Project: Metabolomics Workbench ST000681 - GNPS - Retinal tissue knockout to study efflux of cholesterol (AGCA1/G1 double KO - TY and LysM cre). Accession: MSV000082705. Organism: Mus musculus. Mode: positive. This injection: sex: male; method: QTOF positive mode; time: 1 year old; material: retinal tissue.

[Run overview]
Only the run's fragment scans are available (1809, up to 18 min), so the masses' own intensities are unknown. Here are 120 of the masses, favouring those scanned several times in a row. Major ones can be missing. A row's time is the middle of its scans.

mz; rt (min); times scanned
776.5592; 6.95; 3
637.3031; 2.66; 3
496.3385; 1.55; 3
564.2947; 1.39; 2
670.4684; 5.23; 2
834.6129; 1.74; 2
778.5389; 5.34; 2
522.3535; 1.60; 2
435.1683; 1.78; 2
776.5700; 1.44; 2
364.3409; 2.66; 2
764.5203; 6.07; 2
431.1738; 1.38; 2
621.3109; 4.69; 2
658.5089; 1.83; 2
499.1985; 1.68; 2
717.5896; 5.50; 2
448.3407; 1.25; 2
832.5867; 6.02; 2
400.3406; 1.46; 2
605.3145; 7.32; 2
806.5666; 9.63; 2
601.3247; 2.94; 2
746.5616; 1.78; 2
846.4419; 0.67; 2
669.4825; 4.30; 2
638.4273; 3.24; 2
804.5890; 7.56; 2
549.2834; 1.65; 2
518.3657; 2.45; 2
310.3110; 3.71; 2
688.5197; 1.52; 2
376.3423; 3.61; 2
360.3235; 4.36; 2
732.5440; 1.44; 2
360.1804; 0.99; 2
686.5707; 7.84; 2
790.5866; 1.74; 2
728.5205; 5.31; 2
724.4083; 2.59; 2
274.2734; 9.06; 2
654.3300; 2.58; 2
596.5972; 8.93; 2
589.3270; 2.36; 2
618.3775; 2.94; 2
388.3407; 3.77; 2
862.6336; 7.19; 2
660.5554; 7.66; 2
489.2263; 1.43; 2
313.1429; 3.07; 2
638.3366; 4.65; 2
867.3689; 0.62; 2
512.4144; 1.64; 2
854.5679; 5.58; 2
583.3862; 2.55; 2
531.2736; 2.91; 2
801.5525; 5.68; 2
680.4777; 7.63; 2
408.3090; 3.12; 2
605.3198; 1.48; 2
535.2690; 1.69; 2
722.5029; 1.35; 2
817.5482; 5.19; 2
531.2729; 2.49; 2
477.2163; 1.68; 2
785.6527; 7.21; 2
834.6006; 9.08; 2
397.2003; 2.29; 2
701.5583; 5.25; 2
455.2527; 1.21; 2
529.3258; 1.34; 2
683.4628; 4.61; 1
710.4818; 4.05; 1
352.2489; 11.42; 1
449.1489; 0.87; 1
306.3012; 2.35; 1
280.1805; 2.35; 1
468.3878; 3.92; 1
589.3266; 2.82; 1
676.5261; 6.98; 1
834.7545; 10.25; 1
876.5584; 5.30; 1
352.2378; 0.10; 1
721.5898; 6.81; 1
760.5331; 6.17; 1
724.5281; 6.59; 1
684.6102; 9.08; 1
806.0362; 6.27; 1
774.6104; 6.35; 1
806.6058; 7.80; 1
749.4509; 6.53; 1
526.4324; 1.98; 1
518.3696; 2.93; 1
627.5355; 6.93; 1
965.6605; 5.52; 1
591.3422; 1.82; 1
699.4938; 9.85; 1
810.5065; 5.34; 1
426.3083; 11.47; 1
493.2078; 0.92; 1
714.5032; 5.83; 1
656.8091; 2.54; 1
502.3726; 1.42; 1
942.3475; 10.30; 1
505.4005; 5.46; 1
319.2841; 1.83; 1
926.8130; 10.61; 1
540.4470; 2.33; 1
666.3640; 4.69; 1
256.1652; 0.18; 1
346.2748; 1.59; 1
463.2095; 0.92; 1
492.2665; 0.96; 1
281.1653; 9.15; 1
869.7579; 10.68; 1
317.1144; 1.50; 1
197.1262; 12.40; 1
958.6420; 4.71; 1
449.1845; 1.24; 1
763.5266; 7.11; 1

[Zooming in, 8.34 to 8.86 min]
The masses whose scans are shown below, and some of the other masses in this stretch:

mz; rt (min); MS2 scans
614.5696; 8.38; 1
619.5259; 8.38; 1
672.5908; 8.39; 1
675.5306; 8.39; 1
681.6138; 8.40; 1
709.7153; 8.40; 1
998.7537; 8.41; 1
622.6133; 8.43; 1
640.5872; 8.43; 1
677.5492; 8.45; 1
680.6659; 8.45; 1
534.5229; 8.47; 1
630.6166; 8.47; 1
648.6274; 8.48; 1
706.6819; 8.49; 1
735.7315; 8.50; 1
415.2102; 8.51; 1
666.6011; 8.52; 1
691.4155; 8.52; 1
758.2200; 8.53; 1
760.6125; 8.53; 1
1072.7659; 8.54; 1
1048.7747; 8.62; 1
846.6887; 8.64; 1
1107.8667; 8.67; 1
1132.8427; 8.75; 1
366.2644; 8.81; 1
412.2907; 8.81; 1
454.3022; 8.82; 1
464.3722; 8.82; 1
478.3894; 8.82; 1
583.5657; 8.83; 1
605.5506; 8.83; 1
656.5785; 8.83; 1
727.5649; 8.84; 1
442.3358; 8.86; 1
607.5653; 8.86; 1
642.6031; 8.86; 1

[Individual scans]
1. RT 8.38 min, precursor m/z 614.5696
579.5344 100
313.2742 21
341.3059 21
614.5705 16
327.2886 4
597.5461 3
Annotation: Lipid: DG 16:0_18:0 (C37H72O5, [M+NH4]+). The spectrum gives chain length, not branching or attachment site.
Peak assignments:
- 614.5705 = C37H76NO5+ precursor
- 579.5344 = C37H71O4+ (loss of H2O + NH3)
- 341.3059 = C21H41O3+
- 313.2742 = C19H37O3+

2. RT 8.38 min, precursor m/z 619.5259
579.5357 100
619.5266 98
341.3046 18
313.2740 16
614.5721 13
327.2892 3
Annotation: Comes out with scan 1, and the two masses fit one molecule, C37H72O5, as [M+NH4]+ there and [M+Na]+ here. The ion is then C37H72NaO5+.
Peak assignments:
- 619.5266 = C37H72NaO5+ precursor
- 341.3046 = C21H41O3+
- 313.2740 = C19H37O3+

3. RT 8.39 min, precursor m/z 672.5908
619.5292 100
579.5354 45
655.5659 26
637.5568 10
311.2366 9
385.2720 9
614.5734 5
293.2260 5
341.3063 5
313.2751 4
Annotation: Likely inorganic or metal-containing ion. (p = 0.65)

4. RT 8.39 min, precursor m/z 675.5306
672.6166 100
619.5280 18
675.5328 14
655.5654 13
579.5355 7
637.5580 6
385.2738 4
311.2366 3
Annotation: Likely inorganic or metal-containing ion. (p = 0.65)

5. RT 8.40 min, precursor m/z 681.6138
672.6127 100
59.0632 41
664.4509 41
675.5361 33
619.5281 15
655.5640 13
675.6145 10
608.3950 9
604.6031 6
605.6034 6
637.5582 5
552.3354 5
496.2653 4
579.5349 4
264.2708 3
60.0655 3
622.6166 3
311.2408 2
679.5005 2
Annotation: Ion formula C41H81N2O5+; adduct and structure open. This ion alone may not settle the call.

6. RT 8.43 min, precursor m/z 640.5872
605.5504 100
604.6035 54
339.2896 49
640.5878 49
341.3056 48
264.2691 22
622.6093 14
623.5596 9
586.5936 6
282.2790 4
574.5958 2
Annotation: Ion formula C39H78NO5+; adduct and structure open. (p = 1.00). Likely class: Glycerolipids.
Peak assignments:
- 640.5878 = C39H78NO5+ precursor
- 623.5596 = C39H75O5+ (loss of NH3)
- 605.5504 = C39H73O4+ (loss of H2O + NH3)
- 341.3056 = C21H41O3+
- 339.2896 = C21H39O3+
- 264.2691 = C18H34N+

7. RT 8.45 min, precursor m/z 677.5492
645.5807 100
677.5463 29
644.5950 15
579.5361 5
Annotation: Likely inorganic or metal-containing ion. A better scan would help confirm this. (p = 0.71)

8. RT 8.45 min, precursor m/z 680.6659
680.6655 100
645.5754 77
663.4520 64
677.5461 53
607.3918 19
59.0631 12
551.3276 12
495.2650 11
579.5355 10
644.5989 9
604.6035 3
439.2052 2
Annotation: Likely inorganic or metal-containing ion. A better scan would help confirm this. (p = 0.78)

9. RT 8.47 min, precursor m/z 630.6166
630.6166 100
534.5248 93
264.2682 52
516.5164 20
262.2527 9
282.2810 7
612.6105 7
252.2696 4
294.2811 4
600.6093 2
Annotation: Best ion formula, uncertain: C42H80NO2+. (p = 0.65). Likely class: Sphingolipids.
Peak assignments:
- 630.6166 = C42H80NO2+ precursor
- 612.6105 = C42H78NO+ (loss of H2O)
- 534.5248 = C35H68NO2+ (loss of C7H12)
- 516.5164 = C35H66NO+
- 294.2811 = C19H36NO+
- 282.2810 = C18H36NO+
- 264.2682 = C18H34N+
- 262.2527 = C18H32N+
- 252.2696 = C17H34N+

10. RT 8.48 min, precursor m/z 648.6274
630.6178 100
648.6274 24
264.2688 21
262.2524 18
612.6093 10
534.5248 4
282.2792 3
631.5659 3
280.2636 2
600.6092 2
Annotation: Ion formula C42H82NO3+; adduct and structure open. (p = 1.00). Likely class: Sphingolipids.
Peak assignments:
- 648.6274 = C42H82NO3+ precursor
- 630.6178 = C42H80NO2+ (loss of H2O)
- 612.6093 = C42H78NO+ (loss of 2 H2O)
- 264.2688 = C18H34N+
- 262.2524 = C18H32N+

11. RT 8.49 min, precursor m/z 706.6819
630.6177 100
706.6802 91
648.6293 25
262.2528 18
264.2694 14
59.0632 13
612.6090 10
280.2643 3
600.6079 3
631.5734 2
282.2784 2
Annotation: Tentative formulas, best first: C44H88N3O3+ 0.25. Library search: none.

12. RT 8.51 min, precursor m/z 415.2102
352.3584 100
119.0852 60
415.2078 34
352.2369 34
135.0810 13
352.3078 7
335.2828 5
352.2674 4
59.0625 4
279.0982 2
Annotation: Fragments with one fitting formula: 135.0810 C9H11O+, 119.0852 C9H11+. No confident formula. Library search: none.

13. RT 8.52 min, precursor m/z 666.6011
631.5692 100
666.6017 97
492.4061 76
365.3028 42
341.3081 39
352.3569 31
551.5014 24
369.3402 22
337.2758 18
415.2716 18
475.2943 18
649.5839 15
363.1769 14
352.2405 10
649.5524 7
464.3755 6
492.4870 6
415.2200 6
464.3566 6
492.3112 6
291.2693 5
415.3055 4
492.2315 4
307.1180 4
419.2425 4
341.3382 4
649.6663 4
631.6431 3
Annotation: Ion formula C41H80NO5+; adduct and structure open. (p = 0.95). Likely class: Glycerolipids.
Peak assignments:
- 666.6017 = C41H80NO5+ precursor
- 631.5692 = C41H75O4+ (loss of H2O + NH3)
- 551.5014 = C35H67O4+
- 352.3569 = C23H46NO+
- 341.3081 = C24H39N+•
- 337.2758 = C21H37O3+
- 291.2693 = C20H35O+

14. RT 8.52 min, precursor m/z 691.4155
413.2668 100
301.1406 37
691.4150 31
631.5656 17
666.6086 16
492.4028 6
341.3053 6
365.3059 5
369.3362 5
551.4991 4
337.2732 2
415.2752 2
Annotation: Likely formula C40H60O8 ([M+Na]+, ion C40H60NaO8+). (p = 0.77).
Possible structures for C40H60O8 [M+Na]+ (probability):
- CCC(C)C(=O)c1c(O)c(CC=C(C)C)c(O)c(C(CCCCC(C)C)c2c(O)c(CC=C(C)C)c(O)c(C(O)C(C)CC)c2O)c1O (in silico) 0.14
- none of these 0.86
Peak assignments:
- 691.4150 = C40H60NaO8+ precursor
- 413.2668 = C24H38NaO4+
- 369.3362 = C23H45O3+
- 365.3059 = C23H41O3+
- 341.3053 = C21H41O3+
- 301.1406 = C16H22NaO4+

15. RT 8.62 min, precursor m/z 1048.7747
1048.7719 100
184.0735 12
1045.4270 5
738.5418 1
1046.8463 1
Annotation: Best ion formula, uncertain: C64H107NO8P+. (p = 0.52).
Peak assignments:
- 1048.7719 = C64H107NO8P+ precursor
- 738.5418 = C42H77NO7P+
- 184.0735 = C5H15NO4P+

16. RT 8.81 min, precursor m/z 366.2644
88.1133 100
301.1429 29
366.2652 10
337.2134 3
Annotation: Best ion formula, uncertain: C21H36NO4+. Possibly formed in the source.

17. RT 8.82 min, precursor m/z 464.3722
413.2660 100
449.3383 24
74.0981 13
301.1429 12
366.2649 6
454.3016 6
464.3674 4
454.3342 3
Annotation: Best ion formula, uncertain: C28H50NO4+. A better scan would help confirm this. Much of the strong signal is not assigned to this ion.

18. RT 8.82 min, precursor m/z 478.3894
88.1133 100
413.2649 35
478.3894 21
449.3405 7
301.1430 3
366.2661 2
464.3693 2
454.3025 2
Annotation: Best ion formula, uncertain: C29H52NO4+. A better scan would help confirm this.

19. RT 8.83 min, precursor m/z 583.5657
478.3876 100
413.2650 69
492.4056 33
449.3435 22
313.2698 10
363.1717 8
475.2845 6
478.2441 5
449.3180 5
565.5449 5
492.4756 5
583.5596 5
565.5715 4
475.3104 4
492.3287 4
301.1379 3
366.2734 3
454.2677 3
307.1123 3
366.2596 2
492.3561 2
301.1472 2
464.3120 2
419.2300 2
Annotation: Best ion formula, uncertain: C37H75O4+. A better scan would help confirm this. Much of the strong signal is not assigned to this ion.

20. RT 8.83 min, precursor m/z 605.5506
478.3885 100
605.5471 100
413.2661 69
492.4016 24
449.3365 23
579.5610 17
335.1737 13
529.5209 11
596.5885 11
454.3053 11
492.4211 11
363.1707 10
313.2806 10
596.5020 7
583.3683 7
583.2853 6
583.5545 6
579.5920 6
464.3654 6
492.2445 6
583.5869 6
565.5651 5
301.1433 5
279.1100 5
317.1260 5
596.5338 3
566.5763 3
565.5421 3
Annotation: Best ion formula, uncertain: C37H74NaO4+. This ion alone may not settle the call. Much of the strong signal is not assigned to this ion.

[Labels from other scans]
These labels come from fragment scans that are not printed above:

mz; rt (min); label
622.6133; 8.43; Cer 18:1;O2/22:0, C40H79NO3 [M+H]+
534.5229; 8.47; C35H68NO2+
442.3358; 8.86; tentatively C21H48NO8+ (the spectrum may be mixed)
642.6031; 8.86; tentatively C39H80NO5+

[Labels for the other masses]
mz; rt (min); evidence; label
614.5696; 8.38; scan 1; DG 16:0_18:0, C37H72O5 [M+NH4]+
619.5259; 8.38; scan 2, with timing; probably [M+Na]+ of the molecule that gives 614.5696 (DG 16:0_18:0)
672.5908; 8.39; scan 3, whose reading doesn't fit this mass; unlabelled
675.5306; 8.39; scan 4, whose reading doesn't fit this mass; unlabelled
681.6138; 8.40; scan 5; probably C41H81N2O5+
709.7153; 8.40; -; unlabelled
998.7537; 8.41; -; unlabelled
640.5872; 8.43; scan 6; C39H78NO5+
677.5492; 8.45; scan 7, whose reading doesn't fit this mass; unlabelled
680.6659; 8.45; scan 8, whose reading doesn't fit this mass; unlabelled
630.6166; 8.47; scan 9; tentatively C42H80NO2+
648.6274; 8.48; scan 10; C42H82NO3+
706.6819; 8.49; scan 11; unlabelled
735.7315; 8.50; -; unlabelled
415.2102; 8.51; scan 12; unlabelled
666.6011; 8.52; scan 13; C41H80NO5+
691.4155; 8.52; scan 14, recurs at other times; probably C40H60O8 [M+Na]+ (perhaps background, or a peak's tail)
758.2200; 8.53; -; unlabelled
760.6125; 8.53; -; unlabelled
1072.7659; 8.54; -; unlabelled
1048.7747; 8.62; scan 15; tentatively C64H107NO8P+
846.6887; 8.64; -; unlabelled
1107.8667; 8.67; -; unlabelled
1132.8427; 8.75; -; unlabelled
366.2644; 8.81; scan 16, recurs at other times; tentatively C21H36NO4+ (perhaps background, or a peak's tail)
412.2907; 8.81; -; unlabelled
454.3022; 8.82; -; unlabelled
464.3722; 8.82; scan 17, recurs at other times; tentatively C28H50NO4+ (the spectrum may be mixed) (perhaps background, or a peak's tail)
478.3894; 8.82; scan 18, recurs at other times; tentatively C29H52NO4+ (perhaps background, or a peak's tail)
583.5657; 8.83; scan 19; tentatively C37H75O4+ (the spectrum may be mixed)
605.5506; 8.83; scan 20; tentatively C37H74NaO4+ (the spectrum may be mixed)
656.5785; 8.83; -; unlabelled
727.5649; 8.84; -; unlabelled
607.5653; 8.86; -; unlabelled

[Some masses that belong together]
- At 8.38 min, 2 masses probably come from one molecule, DG 16:0_18:0 (C37H72O5): 614.5696 [M+NH4]+ and 619.5259 [M+Na]+.